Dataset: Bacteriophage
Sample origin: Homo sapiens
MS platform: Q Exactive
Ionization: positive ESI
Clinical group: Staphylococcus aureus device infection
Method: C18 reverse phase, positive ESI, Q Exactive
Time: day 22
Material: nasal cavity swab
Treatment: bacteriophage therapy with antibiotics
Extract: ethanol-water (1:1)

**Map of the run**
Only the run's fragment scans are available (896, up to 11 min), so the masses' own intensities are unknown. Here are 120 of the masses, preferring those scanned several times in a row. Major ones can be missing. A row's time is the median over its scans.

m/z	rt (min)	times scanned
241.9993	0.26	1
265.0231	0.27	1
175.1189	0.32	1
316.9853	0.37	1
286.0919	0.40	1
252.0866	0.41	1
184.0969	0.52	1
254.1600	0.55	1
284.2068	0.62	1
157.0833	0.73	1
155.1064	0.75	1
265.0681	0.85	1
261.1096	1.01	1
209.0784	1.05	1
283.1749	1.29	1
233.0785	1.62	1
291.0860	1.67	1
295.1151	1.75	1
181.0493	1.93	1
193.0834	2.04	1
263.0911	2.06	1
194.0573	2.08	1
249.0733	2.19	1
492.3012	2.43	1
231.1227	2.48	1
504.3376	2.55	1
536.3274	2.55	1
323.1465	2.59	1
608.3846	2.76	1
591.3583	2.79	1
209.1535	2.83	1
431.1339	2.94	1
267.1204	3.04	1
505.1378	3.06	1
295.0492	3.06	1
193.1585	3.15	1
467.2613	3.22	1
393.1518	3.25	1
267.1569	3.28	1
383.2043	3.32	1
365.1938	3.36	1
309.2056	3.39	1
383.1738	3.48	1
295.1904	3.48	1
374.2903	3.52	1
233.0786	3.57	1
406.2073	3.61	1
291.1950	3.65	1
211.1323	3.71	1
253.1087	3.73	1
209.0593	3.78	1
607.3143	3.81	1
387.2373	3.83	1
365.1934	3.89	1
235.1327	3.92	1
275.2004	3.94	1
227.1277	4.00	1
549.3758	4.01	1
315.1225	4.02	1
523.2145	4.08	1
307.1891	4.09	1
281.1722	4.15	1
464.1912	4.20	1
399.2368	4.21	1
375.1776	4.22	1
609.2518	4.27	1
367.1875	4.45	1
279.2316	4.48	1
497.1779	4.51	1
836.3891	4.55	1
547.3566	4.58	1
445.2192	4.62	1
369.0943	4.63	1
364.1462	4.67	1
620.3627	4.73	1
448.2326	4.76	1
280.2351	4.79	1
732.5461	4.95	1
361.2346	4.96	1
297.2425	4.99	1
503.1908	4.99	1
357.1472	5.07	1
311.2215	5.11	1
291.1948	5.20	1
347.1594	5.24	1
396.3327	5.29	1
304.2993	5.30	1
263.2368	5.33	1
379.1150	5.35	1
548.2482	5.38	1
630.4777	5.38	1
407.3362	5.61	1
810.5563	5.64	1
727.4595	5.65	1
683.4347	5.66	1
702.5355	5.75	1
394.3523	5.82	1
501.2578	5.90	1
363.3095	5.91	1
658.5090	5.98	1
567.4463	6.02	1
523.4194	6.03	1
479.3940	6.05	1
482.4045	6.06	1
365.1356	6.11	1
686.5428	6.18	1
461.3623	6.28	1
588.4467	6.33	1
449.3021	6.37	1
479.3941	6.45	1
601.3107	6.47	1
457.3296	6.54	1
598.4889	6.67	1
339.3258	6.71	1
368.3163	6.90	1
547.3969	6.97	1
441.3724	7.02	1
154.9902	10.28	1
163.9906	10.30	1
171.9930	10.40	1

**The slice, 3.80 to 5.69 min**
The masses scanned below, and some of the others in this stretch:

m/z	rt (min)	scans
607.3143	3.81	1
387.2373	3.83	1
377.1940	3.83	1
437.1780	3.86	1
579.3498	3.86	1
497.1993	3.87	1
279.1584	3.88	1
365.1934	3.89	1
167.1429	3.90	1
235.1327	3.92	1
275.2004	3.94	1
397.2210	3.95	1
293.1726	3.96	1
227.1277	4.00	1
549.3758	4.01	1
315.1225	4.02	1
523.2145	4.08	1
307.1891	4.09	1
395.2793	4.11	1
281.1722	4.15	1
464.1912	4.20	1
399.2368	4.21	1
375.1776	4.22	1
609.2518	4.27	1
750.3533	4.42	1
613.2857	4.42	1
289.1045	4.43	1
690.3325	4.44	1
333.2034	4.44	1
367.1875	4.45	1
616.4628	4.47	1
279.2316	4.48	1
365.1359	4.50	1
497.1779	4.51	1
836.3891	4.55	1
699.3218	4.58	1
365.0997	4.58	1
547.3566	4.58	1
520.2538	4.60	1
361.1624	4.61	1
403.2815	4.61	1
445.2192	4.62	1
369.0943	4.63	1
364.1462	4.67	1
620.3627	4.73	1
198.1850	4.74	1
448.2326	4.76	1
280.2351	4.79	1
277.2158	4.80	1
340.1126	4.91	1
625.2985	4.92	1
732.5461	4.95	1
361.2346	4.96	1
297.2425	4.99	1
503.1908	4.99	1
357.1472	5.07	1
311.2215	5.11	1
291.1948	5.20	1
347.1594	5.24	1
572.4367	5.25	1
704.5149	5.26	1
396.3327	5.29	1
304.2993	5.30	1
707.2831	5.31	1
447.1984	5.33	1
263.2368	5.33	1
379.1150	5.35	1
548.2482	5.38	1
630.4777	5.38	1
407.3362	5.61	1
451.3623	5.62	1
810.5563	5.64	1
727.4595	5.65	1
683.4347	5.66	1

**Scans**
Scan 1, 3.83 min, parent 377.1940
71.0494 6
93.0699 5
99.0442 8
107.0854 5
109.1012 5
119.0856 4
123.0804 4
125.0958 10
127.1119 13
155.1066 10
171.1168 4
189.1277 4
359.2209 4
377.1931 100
[M+Na]+ of C19H30O6; a weak lead is CC(=O)OC1C(O)C(C)(O)C(C=CC(=O)O)C2(C)CCCC(C)(C)C12 or something close to it. This scan alone may not settle the call.
Fragment ions: 71.0494 = C4H7O+ | 93.0699 = C7H9+ | 99.0442 = C5H7O2+ | 107.0854 = C8H11+ | 109.1012 = C8H13+ | 119.0856 = C9H11+ | 123.0804 = C8H11O+ | 125.0958 = C8H13O+ | 127.1119 = C8H15O+ | 155.1066 = C9H15O2+ | 171.1168 = C13H15+ | 189.1277 = C13H17O+ | 377.1931 = precursor
Ranked candidates for C19H30O6 [M+Na]+: CC(=O)OC1C(O)C(C)(O)C(C=CC(=O)O)C2(C)CCCC(C)(C)C12: 0.30 | other: 0.70

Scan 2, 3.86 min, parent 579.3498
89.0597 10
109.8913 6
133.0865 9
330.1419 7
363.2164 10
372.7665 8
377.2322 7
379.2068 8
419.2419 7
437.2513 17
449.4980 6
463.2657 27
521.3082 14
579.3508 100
Fragments with one fitting formula: 89.0597 C4H9O2+.

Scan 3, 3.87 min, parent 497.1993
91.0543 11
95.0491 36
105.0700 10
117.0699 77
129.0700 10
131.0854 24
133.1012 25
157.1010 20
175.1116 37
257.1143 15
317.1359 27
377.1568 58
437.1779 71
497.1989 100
C22H34NaO11+; most likely C22H34O11 as [M+Na]+. No structure assigned.
Fragment ions: 91.0543 = C7H7+ | 95.0491 = C6H7O+ | 105.0700 = C8H9+ | 117.0699 = C9H9+ | 129.0700 = C10H9+ | 131.0854 = C10H11+ | 133.1012 = C10H13+ | 157.1010 = C12H13+ | 175.1116 = C12H15O+ | 257.1143 = C14H18NaO3+ | 317.1359 = C16H22NaO5+ | 377.1568 = C18H26NaO7+ | 437.1779 = C20H30NaO9+ | 497.1989 = precursor

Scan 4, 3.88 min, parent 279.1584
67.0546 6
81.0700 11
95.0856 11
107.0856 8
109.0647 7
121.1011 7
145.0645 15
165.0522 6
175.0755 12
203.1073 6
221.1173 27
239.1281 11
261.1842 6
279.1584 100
Ion formula probably C16H23O4+.
Fragment ions: 67.0546 = C5H7+ | 81.0700 = C6H9+ | 95.0856 = C7H11+ | 107.0856 = C8H11+ | 109.0647 = C7H9O+ | 121.1011 = C9H13+ | 145.0645 = C10H9O+ | 175.0755 = C11H11O2+ | 203.1073 = C13H15O2+ | 221.1173 = C13H17O3+ | 239.1281 = C13H19O4+ | 279.1584 = precursor

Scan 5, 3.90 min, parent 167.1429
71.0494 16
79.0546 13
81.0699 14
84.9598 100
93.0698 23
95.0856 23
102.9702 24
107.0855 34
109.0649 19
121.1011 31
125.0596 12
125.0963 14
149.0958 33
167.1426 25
C11H19O+; most likely C11H18O as [M+H]+. No structure assigned.
Fragment ions: 71.0494 = C4H7O+ | 79.0546 = C6H7+ | 81.0699 = C6H9+ | 93.0698 = C7H9+ | 95.0856 = C7H11+ | 107.0855 = C8H11+ | 109.0649 = C7H9O+ | 121.1011 = C9H13+ | 125.0963 = C8H13O+ | 167.1426 = precursor

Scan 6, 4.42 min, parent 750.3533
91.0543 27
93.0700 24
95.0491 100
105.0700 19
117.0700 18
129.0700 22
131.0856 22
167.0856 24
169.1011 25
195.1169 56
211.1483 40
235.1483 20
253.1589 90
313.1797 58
C34H56NO17+; most likely C34H52O17 as [M+NH4]+. No structure assigned.
Fragment ions: 91.0543 = C7H7+ | 93.0700 = C7H9+ | 95.0491 = C6H7O+ | 105.0700 = C8H9+ | 117.0700 = C9H9+ | 129.0700 = C10H9+ | 131.0856 = C10H11+ | 167.0856 = C13H11+ | 169.1011 = C13H13+ | 195.1169 = C15H15+ | 211.1483 = C16H19+ | 235.1483 = C18H19+ | 253.1589 = C18H21O+ | 313.1797 = C20H25O3+

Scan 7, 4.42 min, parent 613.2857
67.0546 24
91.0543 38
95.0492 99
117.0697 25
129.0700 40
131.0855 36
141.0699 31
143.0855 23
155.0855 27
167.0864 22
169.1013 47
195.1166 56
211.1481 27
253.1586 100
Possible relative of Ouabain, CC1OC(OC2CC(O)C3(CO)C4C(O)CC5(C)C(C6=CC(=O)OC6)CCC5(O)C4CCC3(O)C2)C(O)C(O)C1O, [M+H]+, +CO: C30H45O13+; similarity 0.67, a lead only. Formula candidates: C30H45O13+, score 0.82. The first would be C30H44O13 as [M+H]+. Assuming C30H45O13+: peaks explained: 253.1586 C18H21O+, 211.1481 C16H19+, 195.1166 C15H15+, 169.1013 C13H13+, 167.0864 C13H11+, 155.0855 C12H11+, 143.0855 C11H11+, 141.0699 C11H9+, 131.0855 C10H11+, 129.0700 C10H9+, 117.0697 C9H9+, 95.0492 C6H7O+, 91.0543 C7H7+, 67.0546 C5H7+.

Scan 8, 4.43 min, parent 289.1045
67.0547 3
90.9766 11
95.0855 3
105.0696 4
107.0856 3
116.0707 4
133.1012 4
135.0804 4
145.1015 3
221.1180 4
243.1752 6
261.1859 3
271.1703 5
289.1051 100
Ion formula probably C14H18NaO5+. This scan alone may not settle the call.
Fragment ions: 67.0547 = C5H7+ | 95.0855 = C7H11+ | 105.0696 = C8H9+ | 107.0856 = C8H11+ | 133.1012 = C10H13+ | 135.0804 = C9H11O+ | 145.1015 = C11H13+ | 221.1180 = C13H17O3+ | 289.1051 = precursor

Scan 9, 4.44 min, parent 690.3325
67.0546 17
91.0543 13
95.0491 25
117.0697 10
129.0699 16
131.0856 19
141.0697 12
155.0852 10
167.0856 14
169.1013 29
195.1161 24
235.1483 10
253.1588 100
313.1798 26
C32H52NO15+; most likely C32H48O15 as [M+NH4]+. No structure assigned.
Fragment ions: 67.0546 = C5H7+ | 91.0543 = C7H7+ | 95.0491 = C6H7O+ | 117.0697 = C9H9+ | 129.0699 = C10H9+ | 131.0856 = C10H11+ | 141.0697 = C11H9+ | 155.0852 = C12H11+ | 167.0856 = C13H11+ | 169.1013 = C13H13+ | 195.1161 = C15H15+ | 235.1483 = C18H19+ | 253.1588 = C18H21O+ | 313.1798 = C20H25O3+

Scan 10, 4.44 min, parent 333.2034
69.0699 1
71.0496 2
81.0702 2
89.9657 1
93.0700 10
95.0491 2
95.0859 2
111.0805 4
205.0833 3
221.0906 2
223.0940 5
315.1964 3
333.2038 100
Ion formula probably C18H30NaO4+. This scan alone may not settle the call.
Fragment ions: 69.0699 = C5H9+ | 71.0496 = C4H7O+ | 81.0702 = C6H9+ | 93.0700 = C7H9+ | 95.0491 = C6H7O+ | 95.0859 = C7H11+ | 111.0805 = C7H11O+ | 205.0833 = C10H14NaO3+ | 223.0940 = C10H16NaO4+ | 333.2038 = precursor

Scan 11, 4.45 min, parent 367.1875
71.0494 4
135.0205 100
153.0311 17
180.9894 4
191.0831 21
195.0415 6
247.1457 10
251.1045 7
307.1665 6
Ion formula probably C18H32KO5+. This ion alone may not settle the call.
Fragment ions: 71.0494 = C4H7O+ | 135.0205 = C6H8KO+ | 153.0311 = C6H10KO2+ | 191.0831 = C10H16KO+ | 195.0415 = C8H12KO3+ | 247.1457 = C14H24KO+ | 251.1045 = C12H20KO3+ | 307.1665 = C16H28KO3+

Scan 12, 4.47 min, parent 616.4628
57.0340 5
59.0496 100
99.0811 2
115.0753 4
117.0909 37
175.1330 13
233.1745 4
Likely PPG (10), CC(O)COC(C)COC(C)COC(C)COC(C)COC(C)COC(C)COC(C)COC(C)COC(C)CO (C30H62O11, [M+NH4]+).
Fragment ions: 57.0340 = C3H5O+ | 59.0496 = C3H7O+ | 117.0909 = C6H13O2+ | 175.1330 = C9H19O3+ | 233.1745 = C12H25O4+
Ranked candidates for C30H62O11 [M+NH4]+: PPG (10), CC(O)COC(C)COC(C)COC(C)COC(C)COC(C)COC(C)COC(C)COC(C)COC(C)CO: 0.81 | CC(O)COC(C)COC(C)COC(C)COC(C)COCC(C)OCC(C)OCC(C)OCC(C)OCC(C)O: 0.06 | other: 0.13

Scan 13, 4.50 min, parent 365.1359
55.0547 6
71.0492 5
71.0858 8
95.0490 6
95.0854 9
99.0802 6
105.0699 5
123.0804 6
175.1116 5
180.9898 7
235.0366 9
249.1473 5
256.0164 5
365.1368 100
Ion formula probably C20H22NaO5+.
Fragment ions: 55.0547 = C4H7+ | 71.0492 = C4H7O+ | 71.0858 = C5H11+ | 95.0490 = C6H7O+ | 95.0854 = C7H11+ | 99.0802 = C6H11O+ | 105.0699 = C8H9+ | 123.0804 = C8H11O+ | 175.1116 = C12H15O+ | 235.0366 = C13H8NaO3+ | 365.1368 = precursor
Ranked candidates for C20H22O5 [M+Na]+: CC(C)(O)C(=O)c1ccc(Oc2ccc(C(=O)C(C)(C)O)cc2)cc1: 0.15 | COc1ccc(C2CC(=O)c3c(oc(C(=O)OC(C)C)c3C)C2)cc1: 0.03 | other: 0.82

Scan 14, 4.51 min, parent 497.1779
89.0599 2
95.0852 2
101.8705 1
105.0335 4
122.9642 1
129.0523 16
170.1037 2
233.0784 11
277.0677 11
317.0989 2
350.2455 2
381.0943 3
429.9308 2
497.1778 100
C25H30NaO9+; most likely C25H30O9 as [M+Na]+. No structure assigned.
Fragment ions: 89.0599 = C4H9O2+ | 95.0852 = C7H11+ | 105.0335 = C7H5O+ | 129.0523 = C4H10NaO3+ | 233.0784 = C11H14NaO4+ | 277.0677 = C12H14NaO6+ | 317.0989 = C15H18NaO6+ | 381.0943 = C19H18NaO7+ | 497.1778 = precursor

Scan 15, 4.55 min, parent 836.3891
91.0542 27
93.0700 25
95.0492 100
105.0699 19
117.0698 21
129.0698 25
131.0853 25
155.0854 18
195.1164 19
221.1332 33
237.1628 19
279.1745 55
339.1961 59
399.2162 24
Fragments with one fitting formula: 155.0854 C12H11+, 131.0853 C10H11+, 129.0698 C10H9+, 117.0698 C9H9+, 105.0699 C8H9+, 95.0492 C6H7O+, 93.0700 C7H9+, 91.0542 C7H7+.

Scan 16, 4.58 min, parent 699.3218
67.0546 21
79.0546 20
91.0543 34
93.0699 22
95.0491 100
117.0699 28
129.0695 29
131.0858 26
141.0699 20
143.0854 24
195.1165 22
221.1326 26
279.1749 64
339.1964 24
Ion formula probably C34H51O15+.
Fragment ions: 67.0546 = C5H7+ | 79.0546 = C6H7+ | 91.0543 = C7H7+ | 93.0699 = C7H9+ | 95.0491 = C6H7O+ | 117.0699 = C9H9+ | 129.0695 = C10H9+ | 131.0858 = C10H11+ | 141.0699 = C11H9+ | 143.0854 = C11H11+ | 195.1165 = C15H15+ | 221.1326 = C17H17+ | 279.1749 = C20H23O+ | 339.1964 = C22H27O3+

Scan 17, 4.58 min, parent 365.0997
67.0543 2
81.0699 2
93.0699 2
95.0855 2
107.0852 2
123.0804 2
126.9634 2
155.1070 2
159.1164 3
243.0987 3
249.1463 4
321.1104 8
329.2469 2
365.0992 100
Ion formula probably C19H18NaO6+.
Fragment ions: 67.0543 = C5H7+ | 81.0699 = C6H9+ | 93.0699 = C7H9+ | 95.0855 = C7H11+ | 107.0852 = C8H11+ | 123.0804 = C8H11O+ | 126.9634 = C2NaO5+ | 159.1164 = C12H15+ | 321.1104 = C18H18NaO4+ | 365.0992 = precursor

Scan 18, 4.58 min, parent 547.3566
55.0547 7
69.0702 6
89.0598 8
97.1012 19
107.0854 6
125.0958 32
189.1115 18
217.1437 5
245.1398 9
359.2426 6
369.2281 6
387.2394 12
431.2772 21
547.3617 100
Fragments with one fitting formula: 125.0958 C8H13O+, 107.0854 C8H11+, 97.1012 C7H13+, 89.0598 C4H9O2+, 69.0702 C5H9+, 55.0547 C4H7+.

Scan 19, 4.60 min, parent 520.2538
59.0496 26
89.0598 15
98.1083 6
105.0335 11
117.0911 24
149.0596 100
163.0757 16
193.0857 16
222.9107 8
Ion formula probably C27H38NO9+.
Fragment ions: 59.0496 = C3H7O+ | 89.0598 = C4H9O2+ | 105.0335 = C7H5O+ | 117.0911 = C6H13O2+ | 149.0596 = C9H9O2+ | 163.0757 = C10H11O2+ | 193.0857 = C11H13O3+

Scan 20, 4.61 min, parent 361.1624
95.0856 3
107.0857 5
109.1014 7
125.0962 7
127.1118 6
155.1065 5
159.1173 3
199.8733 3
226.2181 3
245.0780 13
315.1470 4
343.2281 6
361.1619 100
Ion formula probably C18H26NaO6+.
Fragment ions: 95.0856 = C7H11+ | 107.0857 = C8H11+ | 109.1014 = C8H13+ | 125.0962 = C8H13O+ | 127.1118 = C8H15O+ | 155.1065 = C9H15O2+ | 159.1173 = C12H15+ | 245.0780 = C12H14NaO4+ | 361.1619 = precursor

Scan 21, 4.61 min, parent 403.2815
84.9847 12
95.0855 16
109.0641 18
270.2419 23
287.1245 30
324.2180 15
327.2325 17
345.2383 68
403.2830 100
Composition C23H40NaO4+; not identified further. This scan alone may not settle the call.

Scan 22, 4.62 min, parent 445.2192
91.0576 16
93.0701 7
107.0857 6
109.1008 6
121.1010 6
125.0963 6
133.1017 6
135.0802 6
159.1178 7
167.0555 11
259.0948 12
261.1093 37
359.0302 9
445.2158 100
Fragments with one fitting formula: 135.0802 C9H11O+, 133.1017 C10H13+, 125.0963 C8H13O+, 121.1010 C9H13+, 109.1008 C8H13+, 107.0857 C8H11+, 93.0701 C7H9+.

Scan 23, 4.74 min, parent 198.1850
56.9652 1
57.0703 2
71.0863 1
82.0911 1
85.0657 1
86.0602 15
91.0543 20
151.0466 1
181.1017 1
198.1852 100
Tentatively the lipid FA 11:1 amide of methylamine (C12H23NO, [M+H]+).
Fragment ions: 57.0703 = C4H9+ | 71.0863 = C5H11+ | 85.0657 = C5H9O+ | 86.0602 = C4H8NO+ | 91.0543 = C7H7+ | 198.1852 = precursor

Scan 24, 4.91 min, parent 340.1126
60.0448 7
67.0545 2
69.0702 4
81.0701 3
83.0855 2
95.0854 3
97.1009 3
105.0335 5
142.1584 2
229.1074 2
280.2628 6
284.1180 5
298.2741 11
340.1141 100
Fragments with one fitting formula: 97.1009 C7H13+, 95.0854 C7H11+, 83.0855 C6H11+, 81.0701 C6H9+, 69.0702 C5H9+, 67.0545 C5H7+, 60.0448 C2H6NO+.

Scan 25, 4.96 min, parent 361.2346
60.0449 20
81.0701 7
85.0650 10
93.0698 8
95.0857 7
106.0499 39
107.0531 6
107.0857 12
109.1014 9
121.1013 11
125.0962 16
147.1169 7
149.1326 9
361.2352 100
Composition C20H34NaO4+; not identified further. This ion alone may not settle the call.
Fragment ions: 81.0701 = C6H9+ | 85.0650 = C5H9O+ | 93.0698 = C7H9+ | 95.0857 = C7H11+ | 107.0857 = C8H11+ | 109.1014 = C8H13+ | 121.1013 = C9H13+ | 125.0962 = C8H13O+ | 147.1169 = C11H15+ | 149.1326 = C11H17+ | 361.2352 = precursor

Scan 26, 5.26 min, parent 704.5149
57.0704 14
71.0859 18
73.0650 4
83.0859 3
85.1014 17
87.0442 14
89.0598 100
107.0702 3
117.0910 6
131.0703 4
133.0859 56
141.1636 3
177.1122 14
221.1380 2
[M+NH4]+ of C34H70O13; a weak lead is CCCCCCCCCCOCCOCCOCCOCCOCCOCCOCCOCCOCCOCCOCCOCCO or something close to it.
Fragment ions: 57.0704 = C4H9+ | 71.0859 = C5H11+ | 73.0650 = C4H9O+ | 85.1014 = C6H13+ | 87.0442 = C4H7O2+ | 89.0598 = C4H9O2+ | 117.0910 = C6H13O2+ | 131.0703 = C6H11O3+ | 133.0859 = C6H13O3+ | 177.1122 = C8H17O4+

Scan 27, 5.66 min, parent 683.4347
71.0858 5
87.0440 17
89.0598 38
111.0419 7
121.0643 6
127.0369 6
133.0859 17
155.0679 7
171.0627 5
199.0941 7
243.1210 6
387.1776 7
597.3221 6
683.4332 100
C35H64NaO11+; most likely C35H64O11 as [M+Na]+. No structure assigned.
Fragment ions: 71.0858 = C5H11+ | 87.0440 = C4H7O2+ | 89.0598 = C4H9O2+ | 111.0419 = C4H8NaO2+ | 121.0643 = C8H9O+ | 127.0369 = C4H8NaO3+ | 133.0859 = C6H13O3+ | 155.0679 = C6H12NaO3+ | 171.0627 = C6H12NaO4+ | 199.0941 = C8H16NaO4+ | 243.1210 = C10H20NaO5+ | 683.4332 = precursor
Ranked candidates for C35H64O11 [M+Na]+: CCCCCCC(C)(C)c1ccc(OCCOCCOCCOCCOCCOCCOCCOCCOCCOCCO)cc1: 0.13 | CCCCCCCCCc1ccc(OCCOCCOCCOCCOCCOCCOCCOCCOCCOCCO)cc1: 0.08 | other: 0.79

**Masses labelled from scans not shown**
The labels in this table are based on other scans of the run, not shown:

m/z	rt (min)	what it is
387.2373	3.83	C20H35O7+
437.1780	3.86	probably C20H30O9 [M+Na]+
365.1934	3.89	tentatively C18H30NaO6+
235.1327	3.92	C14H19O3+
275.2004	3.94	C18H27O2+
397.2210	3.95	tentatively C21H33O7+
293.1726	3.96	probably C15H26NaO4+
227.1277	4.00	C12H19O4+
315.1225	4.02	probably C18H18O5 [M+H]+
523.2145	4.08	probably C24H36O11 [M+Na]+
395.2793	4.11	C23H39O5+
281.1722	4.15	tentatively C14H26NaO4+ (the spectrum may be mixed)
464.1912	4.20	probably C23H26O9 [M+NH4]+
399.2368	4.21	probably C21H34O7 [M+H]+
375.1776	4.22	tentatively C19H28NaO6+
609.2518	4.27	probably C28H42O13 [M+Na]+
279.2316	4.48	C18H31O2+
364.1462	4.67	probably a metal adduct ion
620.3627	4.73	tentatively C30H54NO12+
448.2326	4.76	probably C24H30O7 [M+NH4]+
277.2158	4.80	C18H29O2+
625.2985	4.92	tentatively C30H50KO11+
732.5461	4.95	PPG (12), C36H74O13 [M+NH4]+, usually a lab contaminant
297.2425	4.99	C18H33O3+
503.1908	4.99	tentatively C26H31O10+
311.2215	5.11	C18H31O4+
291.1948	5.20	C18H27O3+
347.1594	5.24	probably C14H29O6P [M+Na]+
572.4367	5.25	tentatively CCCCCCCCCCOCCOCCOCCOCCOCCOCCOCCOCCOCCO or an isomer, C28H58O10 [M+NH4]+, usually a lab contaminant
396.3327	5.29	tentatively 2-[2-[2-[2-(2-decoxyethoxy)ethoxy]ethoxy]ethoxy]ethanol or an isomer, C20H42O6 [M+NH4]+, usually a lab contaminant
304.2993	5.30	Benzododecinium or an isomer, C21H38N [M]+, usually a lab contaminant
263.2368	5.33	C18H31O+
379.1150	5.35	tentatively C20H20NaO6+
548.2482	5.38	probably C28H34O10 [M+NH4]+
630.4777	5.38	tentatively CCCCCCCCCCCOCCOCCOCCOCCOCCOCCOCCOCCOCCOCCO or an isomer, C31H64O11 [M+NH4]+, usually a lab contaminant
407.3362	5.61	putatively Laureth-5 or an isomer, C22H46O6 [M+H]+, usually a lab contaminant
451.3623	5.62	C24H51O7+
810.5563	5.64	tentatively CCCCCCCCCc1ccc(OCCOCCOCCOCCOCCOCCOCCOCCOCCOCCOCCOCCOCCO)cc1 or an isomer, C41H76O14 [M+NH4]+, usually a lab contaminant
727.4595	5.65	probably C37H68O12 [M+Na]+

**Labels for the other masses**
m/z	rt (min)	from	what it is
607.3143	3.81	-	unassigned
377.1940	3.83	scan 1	tentatively CC(=O)OC1C(O)C(C)(O)C(C=CC(=O)O)C2(C)CCCC(C)(C)C12 or an isomer, C19H30O6 [M+Na]+
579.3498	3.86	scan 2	unassigned
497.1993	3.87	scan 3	probably C22H34O11 [M+Na]+
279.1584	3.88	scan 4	tentatively C16H23O4+
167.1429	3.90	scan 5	probably C11H18O [M+H]+
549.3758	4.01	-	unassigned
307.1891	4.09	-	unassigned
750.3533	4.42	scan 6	probably C34H52O17 [M+NH4]+
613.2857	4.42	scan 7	unassigned
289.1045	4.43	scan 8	tentatively C14H18NaO5+
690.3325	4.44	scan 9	probably C32H48O15 [M+NH4]+
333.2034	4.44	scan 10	tentatively C18H30NaO4+
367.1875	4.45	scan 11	tentatively C18H32KO5+
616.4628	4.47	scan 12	likely PPG (10), C30H62O11 [M+NH4]+, usually a lab contaminant
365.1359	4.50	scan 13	tentatively C20H22NaO5+
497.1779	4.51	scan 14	probably C25H30O9 [M+Na]+
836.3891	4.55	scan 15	unassigned
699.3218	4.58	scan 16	tentatively C34H51O15+
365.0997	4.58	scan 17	tentatively C19H18NaO6+
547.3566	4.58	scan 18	unassigned
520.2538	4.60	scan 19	tentatively C27H38NO9+
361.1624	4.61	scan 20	tentatively C18H26NaO6+
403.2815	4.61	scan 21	probably C23H40NaO4+
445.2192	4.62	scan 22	unassigned
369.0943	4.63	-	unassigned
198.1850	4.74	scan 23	tentatively FA 11:1 amide of methylamine, C12H23NO [M+H]+
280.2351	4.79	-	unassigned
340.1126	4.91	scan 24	unassigned
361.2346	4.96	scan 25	probably C20H34NaO4+
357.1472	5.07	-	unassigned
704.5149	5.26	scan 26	tentatively CCCCCCCCCCOCCOCCOCCOCCOCCOCCOCCOCCOCCOCCOCCOCCO or an isomer, C34H70O13 [M+NH4]+, usually a lab contaminant
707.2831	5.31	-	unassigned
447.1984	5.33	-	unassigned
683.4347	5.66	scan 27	probably C35H64O11 [M+Na]+